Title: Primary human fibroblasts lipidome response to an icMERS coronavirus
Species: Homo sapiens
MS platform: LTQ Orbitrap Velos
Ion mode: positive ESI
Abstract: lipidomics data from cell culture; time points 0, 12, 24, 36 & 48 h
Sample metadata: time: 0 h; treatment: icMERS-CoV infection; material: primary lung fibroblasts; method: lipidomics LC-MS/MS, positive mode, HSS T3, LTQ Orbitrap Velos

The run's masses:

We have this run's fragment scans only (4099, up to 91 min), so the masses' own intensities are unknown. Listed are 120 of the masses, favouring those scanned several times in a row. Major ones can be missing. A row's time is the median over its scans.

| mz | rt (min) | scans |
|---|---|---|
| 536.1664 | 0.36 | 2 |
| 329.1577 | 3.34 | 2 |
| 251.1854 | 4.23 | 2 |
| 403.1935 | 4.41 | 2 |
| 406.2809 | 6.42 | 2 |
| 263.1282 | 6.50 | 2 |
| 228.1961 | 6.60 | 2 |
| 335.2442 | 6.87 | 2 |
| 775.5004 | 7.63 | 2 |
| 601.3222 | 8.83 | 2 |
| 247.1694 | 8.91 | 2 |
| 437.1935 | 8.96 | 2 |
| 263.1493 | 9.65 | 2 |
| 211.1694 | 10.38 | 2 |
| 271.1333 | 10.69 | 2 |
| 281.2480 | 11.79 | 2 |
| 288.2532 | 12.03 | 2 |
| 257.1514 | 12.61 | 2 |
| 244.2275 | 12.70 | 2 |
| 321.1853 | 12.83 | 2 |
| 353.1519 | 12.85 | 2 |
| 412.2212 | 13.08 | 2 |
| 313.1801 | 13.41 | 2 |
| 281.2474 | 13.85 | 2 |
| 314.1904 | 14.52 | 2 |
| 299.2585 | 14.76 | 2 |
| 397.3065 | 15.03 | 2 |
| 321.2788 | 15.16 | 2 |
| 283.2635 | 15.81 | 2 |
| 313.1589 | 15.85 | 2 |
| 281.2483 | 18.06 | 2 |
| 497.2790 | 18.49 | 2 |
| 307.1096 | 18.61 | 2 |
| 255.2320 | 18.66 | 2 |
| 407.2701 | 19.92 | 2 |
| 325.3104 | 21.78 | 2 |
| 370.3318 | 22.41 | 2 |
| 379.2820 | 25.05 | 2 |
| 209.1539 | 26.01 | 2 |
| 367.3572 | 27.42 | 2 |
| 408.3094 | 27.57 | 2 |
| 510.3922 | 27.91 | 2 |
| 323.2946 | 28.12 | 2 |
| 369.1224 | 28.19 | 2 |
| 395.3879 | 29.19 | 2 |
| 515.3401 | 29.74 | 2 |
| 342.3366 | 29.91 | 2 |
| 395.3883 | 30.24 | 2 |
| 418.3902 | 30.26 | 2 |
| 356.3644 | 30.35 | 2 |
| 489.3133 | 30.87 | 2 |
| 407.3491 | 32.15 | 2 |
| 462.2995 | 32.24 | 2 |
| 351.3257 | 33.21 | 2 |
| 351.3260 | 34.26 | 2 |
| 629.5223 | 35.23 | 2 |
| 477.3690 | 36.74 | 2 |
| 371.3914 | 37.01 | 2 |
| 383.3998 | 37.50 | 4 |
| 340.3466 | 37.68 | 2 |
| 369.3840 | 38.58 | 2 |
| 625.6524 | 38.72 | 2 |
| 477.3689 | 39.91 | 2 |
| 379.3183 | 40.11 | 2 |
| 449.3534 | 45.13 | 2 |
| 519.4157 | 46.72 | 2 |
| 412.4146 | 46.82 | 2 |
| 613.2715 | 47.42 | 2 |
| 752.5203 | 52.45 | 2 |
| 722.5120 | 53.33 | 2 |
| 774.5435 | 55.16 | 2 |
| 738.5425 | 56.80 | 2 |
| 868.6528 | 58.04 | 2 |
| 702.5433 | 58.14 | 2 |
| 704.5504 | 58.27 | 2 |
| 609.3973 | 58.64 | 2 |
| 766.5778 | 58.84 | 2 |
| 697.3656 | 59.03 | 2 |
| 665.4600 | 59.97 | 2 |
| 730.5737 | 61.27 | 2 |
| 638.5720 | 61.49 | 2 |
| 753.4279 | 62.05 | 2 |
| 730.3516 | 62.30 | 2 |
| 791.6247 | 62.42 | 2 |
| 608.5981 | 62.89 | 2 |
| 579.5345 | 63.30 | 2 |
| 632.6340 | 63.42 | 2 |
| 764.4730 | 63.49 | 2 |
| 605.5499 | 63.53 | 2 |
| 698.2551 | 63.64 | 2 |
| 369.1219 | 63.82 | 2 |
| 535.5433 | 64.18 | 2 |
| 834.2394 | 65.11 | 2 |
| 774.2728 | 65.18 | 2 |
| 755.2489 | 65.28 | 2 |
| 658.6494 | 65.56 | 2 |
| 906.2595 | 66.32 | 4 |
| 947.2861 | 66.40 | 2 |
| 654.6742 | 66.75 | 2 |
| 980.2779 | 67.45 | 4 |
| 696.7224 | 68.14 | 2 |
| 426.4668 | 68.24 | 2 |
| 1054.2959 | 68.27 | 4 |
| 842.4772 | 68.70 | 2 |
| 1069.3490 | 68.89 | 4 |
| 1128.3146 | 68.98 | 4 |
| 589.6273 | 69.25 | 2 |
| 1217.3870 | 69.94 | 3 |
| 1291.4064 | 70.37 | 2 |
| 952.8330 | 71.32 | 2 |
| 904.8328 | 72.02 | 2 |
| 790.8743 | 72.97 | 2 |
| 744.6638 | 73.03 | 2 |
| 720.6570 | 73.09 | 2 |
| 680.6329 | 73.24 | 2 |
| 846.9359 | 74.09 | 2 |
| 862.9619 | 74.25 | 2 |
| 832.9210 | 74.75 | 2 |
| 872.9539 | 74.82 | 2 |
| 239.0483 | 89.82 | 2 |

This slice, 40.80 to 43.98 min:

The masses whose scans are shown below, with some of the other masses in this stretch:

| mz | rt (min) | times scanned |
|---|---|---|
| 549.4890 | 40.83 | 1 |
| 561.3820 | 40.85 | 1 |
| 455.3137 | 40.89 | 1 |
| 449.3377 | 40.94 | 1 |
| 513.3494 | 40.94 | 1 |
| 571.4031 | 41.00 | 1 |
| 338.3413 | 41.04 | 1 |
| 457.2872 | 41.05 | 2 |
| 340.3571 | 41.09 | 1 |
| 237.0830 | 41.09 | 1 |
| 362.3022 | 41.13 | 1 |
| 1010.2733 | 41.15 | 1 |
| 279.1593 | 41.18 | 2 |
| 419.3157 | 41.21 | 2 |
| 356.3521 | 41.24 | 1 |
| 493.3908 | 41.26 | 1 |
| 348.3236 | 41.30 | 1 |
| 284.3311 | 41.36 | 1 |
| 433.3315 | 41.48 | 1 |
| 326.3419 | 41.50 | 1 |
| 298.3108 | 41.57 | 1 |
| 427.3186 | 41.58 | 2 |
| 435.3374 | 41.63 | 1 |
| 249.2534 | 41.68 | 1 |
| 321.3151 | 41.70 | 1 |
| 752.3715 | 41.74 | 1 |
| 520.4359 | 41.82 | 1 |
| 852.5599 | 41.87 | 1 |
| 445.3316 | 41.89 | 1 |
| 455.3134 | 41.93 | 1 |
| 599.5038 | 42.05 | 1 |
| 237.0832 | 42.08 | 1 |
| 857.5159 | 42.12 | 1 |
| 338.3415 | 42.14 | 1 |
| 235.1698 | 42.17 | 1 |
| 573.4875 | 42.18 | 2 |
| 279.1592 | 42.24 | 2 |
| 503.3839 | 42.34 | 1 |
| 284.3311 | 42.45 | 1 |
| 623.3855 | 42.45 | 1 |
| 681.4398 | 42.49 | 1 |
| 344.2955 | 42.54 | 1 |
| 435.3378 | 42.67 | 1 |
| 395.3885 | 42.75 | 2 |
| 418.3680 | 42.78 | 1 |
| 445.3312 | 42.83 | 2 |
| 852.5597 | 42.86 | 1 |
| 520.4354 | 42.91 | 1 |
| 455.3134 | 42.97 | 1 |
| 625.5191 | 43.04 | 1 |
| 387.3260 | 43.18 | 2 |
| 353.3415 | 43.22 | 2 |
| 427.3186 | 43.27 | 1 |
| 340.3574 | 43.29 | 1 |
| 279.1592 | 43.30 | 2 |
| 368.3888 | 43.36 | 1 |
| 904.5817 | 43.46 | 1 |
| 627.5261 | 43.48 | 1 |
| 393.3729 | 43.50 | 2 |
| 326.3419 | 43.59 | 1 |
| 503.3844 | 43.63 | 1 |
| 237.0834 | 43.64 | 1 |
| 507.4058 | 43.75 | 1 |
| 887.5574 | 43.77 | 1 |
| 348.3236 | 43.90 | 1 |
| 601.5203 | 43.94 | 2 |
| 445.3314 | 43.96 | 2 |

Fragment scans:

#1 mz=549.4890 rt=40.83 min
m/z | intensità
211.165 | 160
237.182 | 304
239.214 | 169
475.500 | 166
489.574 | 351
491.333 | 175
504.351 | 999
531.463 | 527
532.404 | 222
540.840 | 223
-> Tentative composition C35H65O4+. This scan alone may not settle the call. Some main peaks are unassigned, so the spectrum may be mixed.

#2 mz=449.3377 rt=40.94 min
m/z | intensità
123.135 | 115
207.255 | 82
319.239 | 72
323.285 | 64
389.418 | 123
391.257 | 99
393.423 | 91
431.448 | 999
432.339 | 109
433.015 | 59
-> Tentative composition C26H45N2O4+. This scan alone may not settle the call. Some main peaks are unassigned, so the spectrum may be mixed.

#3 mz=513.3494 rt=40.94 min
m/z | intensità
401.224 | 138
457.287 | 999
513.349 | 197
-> Tentative composition C32H50O3P+. (p = 0.72).
Annotated peaks: m/z 401.224 C24H34O3P+; m/z 457.287 C28H42O3P+ (loss of C4H8); m/z 513.349 C32H50O3P+ (precursor)
Chance of each structure for C32H49O3P [M+H]+: CC(C)COp1oc2c(C(C)(C)C)cc(C(C)(C)C)cc2c2cc(C(C)(C)C)cc(C(C)(C)C)c2o1 12%; CCCCOp1oc2c(C(C)(C)C)cc(C(C)(C)C)cc2c2cc(C(C)(C)C)cc(C(C)(C)C)c2o1 (in silico) 8%; CC(C)COp1oc2c(CC(C)C)cc(CC(C)C)cc2c2cc(CC(C)C)cc(CC(C)C)c2o1 4%; not listed 76%

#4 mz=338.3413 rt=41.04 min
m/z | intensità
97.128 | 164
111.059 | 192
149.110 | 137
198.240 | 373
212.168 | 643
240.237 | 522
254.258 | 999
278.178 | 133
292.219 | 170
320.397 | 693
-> Ion formula C22H44NO+; adduct and structure open. This scan alone may not settle the call. Some main peaks are unassigned, so the spectrum may be mixed.

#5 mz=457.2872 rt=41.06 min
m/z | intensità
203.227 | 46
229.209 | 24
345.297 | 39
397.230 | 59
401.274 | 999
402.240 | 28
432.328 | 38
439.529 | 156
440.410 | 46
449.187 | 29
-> Tentative composition C28H42O3P+. This scan alone may not settle the call. Some main peaks are unassigned, so the spectrum may be mixed.

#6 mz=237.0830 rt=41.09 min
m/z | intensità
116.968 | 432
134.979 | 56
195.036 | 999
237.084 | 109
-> Likely inorganic or metal-containing ion. (p = 0.93)

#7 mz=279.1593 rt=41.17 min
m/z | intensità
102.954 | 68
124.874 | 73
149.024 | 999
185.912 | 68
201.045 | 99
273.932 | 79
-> Likely formula C16H22O4 ([M+H]+, ion C16H23O4+). (p = 0.96). Likely class: Benzene and substituted derivatives.
Annotated peaks: m/z 149.024 C8H5O3+

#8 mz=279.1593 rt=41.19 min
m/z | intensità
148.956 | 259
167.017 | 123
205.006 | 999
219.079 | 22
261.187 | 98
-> Ion formula C16H23O4+; adduct and structure open. This scan alone may not settle the call. Some main peaks are unassigned, so the spectrum may be mixed.

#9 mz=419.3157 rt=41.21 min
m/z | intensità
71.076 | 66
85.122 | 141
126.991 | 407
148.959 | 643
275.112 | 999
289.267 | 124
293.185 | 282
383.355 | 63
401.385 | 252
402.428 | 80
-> Ion formula C26H43O4+; adduct and structure open. This scan alone may not settle the call. Some main peaks are unassigned, so the spectrum may be mixed.

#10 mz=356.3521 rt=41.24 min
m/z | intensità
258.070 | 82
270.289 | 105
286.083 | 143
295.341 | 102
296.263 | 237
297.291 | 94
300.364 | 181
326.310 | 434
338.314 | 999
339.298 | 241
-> Tentative composition C22H46NO2+. Some main peaks are unassigned, so the spectrum may be mixed.

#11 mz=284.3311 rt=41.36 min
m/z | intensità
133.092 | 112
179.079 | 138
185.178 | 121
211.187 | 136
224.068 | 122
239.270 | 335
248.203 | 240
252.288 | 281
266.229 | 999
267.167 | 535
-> Tentative composition C19H42N+. Some main peaks are unassigned, so the spectrum may be mixed.

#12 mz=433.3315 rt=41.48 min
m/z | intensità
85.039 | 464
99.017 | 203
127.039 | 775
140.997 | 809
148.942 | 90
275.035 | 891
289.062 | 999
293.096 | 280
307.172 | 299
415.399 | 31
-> By mass alone: 127.039 C6H7O3+, 85.039 C3H5N2O+.

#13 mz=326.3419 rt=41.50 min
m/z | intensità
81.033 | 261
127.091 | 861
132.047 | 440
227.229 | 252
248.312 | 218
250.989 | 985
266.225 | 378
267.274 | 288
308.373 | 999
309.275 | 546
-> Unassigned.

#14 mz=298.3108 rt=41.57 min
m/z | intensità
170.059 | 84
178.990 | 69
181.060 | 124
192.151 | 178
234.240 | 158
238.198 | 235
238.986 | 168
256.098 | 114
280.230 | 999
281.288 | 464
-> Tentative composition C19H40NO+. Some main peaks are unassigned, so the spectrum may be mixed.

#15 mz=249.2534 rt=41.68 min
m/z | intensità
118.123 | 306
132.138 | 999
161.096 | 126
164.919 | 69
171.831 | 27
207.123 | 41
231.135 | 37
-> By mass alone: 132.138 C7H18NO+, 118.123 C6H16NO+.

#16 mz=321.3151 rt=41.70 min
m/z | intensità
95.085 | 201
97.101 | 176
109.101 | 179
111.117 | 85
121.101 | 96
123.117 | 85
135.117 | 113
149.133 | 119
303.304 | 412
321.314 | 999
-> Ion formula C22H41O+; adduct and structure open. (p = 1.00). Likely class: Fatty Acyls.
Annotated peaks: m/z 95.085 C7H11+; m/z 97.101 C7H13+; m/z 109.101 C8H13+; m/z 111.117 C8H15+; m/z 121.101 C9H13+; m/z 123.117 C9H15+; m/z 135.117 C10H15+; m/z 149.133 C11H17+; m/z 303.304 C22H39+ (loss of H2O); m/z 321.314 C22H41O+ (precursor)

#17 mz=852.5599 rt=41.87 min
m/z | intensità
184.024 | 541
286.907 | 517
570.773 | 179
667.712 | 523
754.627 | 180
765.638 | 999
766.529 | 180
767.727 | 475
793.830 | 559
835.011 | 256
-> Tentative composition C43H83NO13P+. Another ion of the same compound would help confirm this. Some main peaks are unassigned, so the spectrum may be mixed.

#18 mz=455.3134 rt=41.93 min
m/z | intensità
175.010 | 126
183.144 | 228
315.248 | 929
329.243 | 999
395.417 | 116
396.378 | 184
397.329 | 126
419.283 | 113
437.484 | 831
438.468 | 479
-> Tentative composition C27H44NaO4+. Another ion of the same compound would help confirm this.

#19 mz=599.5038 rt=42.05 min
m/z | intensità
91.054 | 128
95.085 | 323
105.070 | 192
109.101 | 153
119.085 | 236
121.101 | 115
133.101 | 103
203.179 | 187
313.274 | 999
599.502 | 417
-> Tentative composition C39H67O4+. (p = 0.86). Likely class: Glycerolipids.
Annotated peaks: m/z 91.054 C7H7+; m/z 95.085 C7H11+; m/z 105.070 C8H9+; m/z 109.101 C8H13+; m/z 119.085 C9H11+; m/z 121.101 C9H13+; m/z 133.101 C10H13+; m/z 203.179 C15H23+; m/z 313.274 C19H37O3+; m/z 599.502 C39H67O4+ (precursor)

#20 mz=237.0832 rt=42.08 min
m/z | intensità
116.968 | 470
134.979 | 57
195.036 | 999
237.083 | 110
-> Likely inorganic or metal-containing ion. (p = 0.93)

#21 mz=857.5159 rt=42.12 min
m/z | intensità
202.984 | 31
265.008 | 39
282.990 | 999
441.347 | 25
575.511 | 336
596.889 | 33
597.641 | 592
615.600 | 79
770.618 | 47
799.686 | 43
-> Tentative composition C43H79NaO13P+.

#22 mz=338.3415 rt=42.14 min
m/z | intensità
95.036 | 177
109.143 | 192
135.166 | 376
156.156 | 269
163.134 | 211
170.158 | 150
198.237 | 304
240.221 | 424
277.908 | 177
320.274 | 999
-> Ion formula C22H44NO+; adduct and structure open. This scan alone may not settle the call. Some main peaks are unassigned, so the spectrum may be mixed.

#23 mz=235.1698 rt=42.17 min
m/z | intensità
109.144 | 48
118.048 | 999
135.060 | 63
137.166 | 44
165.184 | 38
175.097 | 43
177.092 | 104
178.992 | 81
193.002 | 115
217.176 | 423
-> Tentative composition C15H23O2+. This scan alone may not settle the call. Some main peaks are unassigned, so the spectrum may be mixed.

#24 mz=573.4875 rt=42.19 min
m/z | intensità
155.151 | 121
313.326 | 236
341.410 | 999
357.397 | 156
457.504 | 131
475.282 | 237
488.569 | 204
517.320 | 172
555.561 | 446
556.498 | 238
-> Tentative composition C37H65O4+. This scan alone may not settle the call. Some main peaks are unassigned, so the spectrum may be mixed.

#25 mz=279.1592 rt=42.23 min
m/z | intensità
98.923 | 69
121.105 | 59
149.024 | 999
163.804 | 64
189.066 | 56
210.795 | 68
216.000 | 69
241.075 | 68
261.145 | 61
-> Likely formula C16H22O4 ([M+H]+, ion C16H23O4+). (p = 0.97). Likely class: Benzene and substituted derivatives.
Annotated peaks: m/z 149.024 C8H5O3+

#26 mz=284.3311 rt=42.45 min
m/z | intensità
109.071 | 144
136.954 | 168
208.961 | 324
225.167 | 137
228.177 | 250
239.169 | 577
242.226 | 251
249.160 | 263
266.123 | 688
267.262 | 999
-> Tentative composition C19H42N+. Some main peaks are unassigned, so the spectrum may be mixed.

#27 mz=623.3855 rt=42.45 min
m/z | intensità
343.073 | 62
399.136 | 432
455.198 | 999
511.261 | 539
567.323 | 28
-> Tentative formulas, best first: C38H56O5P+ 0.33.

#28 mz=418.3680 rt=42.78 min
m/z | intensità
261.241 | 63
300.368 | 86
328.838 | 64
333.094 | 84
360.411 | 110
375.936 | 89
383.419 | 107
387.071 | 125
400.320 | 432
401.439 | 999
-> Tentative composition C27H48NO2+. Some main peaks are unassigned, so the spectrum may be mixed.

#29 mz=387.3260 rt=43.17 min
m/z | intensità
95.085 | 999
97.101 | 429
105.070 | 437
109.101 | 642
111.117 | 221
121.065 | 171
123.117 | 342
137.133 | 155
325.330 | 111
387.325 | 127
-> Ion formula C26H43O2+; adduct and structure open. (p = 0.99).
Annotated peaks: m/z 95.085 C7H11+; m/z 97.101 C7H13+; m/z 105.070 C8H9+; m/z 109.101 C8H13+; m/z 111.117 C8H15+; m/z 121.065 C8H9O+; m/z 123.117 C9H15+; m/z 137.133 C10H17+; m/z 387.325 C26H43O2+ (precursor)

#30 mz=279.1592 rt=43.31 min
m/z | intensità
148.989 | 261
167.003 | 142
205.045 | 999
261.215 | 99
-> Ion formula C16H23O4+; adduct and structure open. This scan alone may not settle the call. Some main peaks are unassigned, so the spectrum may be mixed.

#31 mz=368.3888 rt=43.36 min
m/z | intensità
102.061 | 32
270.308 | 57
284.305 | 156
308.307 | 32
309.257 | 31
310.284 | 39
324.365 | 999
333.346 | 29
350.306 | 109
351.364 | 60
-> Tentative composition C24H50NO+.

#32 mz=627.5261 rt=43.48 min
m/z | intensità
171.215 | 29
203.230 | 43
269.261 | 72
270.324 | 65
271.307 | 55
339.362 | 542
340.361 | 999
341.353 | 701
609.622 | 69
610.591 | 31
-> Tentative composition C41H69O4+. The selected precursor is its M+2 isotope peak.

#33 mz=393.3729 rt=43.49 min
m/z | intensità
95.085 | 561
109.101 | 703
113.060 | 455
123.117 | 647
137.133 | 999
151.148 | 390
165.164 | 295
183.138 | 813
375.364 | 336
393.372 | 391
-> Tentative composition C26H49O2+. (p = 0.82).
Annotated peaks: m/z 95.085 C7H11+; m/z 109.101 C8H13+; m/z 113.060 C6H9O2+; m/z 123.117 C9H15+; m/z 137.133 C10H17+; m/z 151.148 C11H19+; m/z 165.164 C12H21+; m/z 183.138 C11H19O2+; m/z 393.372 C26H49O2+ (precursor)

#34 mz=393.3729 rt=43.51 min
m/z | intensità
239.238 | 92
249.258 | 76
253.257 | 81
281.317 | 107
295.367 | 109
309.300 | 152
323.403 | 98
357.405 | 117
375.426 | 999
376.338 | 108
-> Tentative composition C26H49O2+. This scan alone may not settle the call. Some main peaks are unassigned, so the spectrum may be mixed.

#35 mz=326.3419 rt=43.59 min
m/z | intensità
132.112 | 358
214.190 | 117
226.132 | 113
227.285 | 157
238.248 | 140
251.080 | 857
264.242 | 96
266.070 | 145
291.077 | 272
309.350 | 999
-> Tentative composition C21H44NO+. This scan alone may not settle the call. Some main peaks are unassigned, so the spectrum may be mixed.

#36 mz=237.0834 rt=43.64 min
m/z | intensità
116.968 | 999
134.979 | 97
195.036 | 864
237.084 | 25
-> Likely inorganic or metal-containing ion. (p = 0.93)

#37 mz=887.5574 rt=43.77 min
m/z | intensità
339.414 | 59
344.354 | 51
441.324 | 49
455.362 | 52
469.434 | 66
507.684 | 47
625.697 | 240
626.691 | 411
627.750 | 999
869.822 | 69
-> Tentative composition C47H82O13P+. The selected precursor is its M+2 isotope peak.

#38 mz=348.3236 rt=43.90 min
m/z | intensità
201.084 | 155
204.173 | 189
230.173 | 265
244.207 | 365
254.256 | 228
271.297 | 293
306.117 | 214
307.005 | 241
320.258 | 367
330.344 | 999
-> Tentative composition C21H43NNaO+. Another ion of the same compound would help confirm this. Some main peaks are unassigned, so the spectrum may be mixed.

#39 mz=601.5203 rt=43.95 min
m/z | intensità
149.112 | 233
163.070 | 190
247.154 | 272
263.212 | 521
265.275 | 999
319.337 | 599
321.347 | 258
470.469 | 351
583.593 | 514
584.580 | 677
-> Tentative composition C39H69O4+. This scan alone may not settle the call. Some main peaks are unassigned, so the spectrum may be mixed.

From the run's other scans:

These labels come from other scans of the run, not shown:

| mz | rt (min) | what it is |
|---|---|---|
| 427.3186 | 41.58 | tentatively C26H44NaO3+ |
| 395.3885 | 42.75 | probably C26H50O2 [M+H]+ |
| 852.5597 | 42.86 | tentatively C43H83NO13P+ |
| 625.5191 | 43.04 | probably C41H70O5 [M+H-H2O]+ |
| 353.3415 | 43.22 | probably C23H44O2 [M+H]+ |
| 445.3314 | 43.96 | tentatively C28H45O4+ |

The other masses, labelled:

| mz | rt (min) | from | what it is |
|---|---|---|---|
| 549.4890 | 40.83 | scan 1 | tentatively C35H65O4+ (the spectrum may be mixed) |
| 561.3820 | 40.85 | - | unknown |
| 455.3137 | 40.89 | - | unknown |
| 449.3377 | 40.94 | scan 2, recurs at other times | tentatively C26H45N2O4+ (the spectrum may be mixed) (perhaps background, or a peak's tail) |
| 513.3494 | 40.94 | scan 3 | tentatively C32H50O3P+ |
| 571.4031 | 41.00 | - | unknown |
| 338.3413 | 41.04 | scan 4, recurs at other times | probably C22H44NO+ (the spectrum may be mixed) (perhaps background, or a peak's tail) |
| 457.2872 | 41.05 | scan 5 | tentatively C28H42O3P+ (the spectrum may be mixed) |
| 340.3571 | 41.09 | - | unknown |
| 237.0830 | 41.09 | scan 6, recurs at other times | probably an inorganic or metal-containing ion (perhaps background, or a peak's tail) |
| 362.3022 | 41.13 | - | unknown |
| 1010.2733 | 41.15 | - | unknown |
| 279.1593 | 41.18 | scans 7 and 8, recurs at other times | probably C16H22O4 [M+H]+ (perhaps background, or a peak's tail) |
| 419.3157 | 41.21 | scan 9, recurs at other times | probably C26H43O4+ (the spectrum may be mixed) (perhaps background, or a peak's tail) |
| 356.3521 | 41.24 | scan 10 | tentatively C22H46NO2+ (the spectrum may be mixed) |
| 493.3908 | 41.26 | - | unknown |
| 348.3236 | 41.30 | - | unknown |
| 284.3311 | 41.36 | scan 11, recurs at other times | tentatively C19H42N+ (the spectrum may be mixed) (perhaps background, or a peak's tail) |
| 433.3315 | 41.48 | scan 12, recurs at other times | unknown (perhaps background, or a peak's tail) |
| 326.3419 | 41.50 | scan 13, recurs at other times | unknown (perhaps background, or a peak's tail) |
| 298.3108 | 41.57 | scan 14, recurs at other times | tentatively C19H40NO+ (the spectrum may be mixed) (perhaps background, or a peak's tail) |
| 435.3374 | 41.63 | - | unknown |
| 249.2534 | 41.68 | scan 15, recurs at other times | unknown (perhaps background, or a peak's tail) |
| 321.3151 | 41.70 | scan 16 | C22H41O+ |
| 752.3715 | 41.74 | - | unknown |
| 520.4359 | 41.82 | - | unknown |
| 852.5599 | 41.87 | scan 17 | tentatively C43H83NO13P+ (the spectrum may be mixed) |
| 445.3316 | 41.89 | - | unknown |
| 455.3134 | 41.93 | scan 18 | tentatively C27H44NaO4+ |
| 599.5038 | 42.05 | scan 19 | tentatively C39H67O4+ |
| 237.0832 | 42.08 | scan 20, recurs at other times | probably an inorganic or metal-containing ion (perhaps background, or a peak's tail) |
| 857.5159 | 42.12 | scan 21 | tentatively C43H79NaO13P+ |
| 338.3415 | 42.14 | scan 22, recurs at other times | probably C22H44NO+ (the spectrum may be mixed) (perhaps background, or a peak's tail) |
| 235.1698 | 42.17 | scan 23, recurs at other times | tentatively C15H23O2+ (the spectrum may be mixed) (perhaps background, or a peak's tail) |
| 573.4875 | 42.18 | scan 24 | tentatively C37H65O4+ (the spectrum may be mixed) |
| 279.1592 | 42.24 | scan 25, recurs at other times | probably C16H22O4 [M+H]+ (perhaps background, or a peak's tail) |
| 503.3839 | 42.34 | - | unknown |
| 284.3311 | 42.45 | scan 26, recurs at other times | tentatively C19H42N+ (the spectrum may be mixed) (perhaps background, or a peak's tail) |
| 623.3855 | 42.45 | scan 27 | unknown |
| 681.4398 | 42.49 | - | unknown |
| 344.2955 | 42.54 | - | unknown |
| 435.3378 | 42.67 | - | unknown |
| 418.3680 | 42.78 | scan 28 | tentatively C27H48NO2+ (the spectrum may be mixed) |
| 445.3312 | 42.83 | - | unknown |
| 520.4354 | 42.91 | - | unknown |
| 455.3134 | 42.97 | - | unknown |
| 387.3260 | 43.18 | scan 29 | C26H43O2+ |
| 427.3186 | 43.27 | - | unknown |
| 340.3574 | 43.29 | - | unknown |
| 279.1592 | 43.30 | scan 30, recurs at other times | probably C16H23O4+ (the spectrum may be mixed) (perhaps background, or a peak's tail) |
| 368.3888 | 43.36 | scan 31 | tentatively C24H50NO+ |
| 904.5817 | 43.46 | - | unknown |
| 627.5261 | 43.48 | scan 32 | perhaps an isotope peak of C41H69O4+ |
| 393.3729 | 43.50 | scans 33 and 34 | tentatively C26H49O2+ |
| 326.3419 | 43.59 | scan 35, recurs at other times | tentatively C21H44NO+ (the spectrum may be mixed) (perhaps background, or a peak's tail) |
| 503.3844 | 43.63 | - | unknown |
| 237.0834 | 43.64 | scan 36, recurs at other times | probably an inorganic or metal-containing ion (perhaps background, or a peak's tail) |
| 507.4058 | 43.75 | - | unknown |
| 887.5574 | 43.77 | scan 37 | perhaps an isotope peak of C47H82O13P+ |
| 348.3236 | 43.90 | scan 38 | tentatively C21H43NNaO+ (the spectrum may be mixed) |
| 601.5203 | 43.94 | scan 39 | tentatively C39H69O4+ (the spectrum may be mixed) |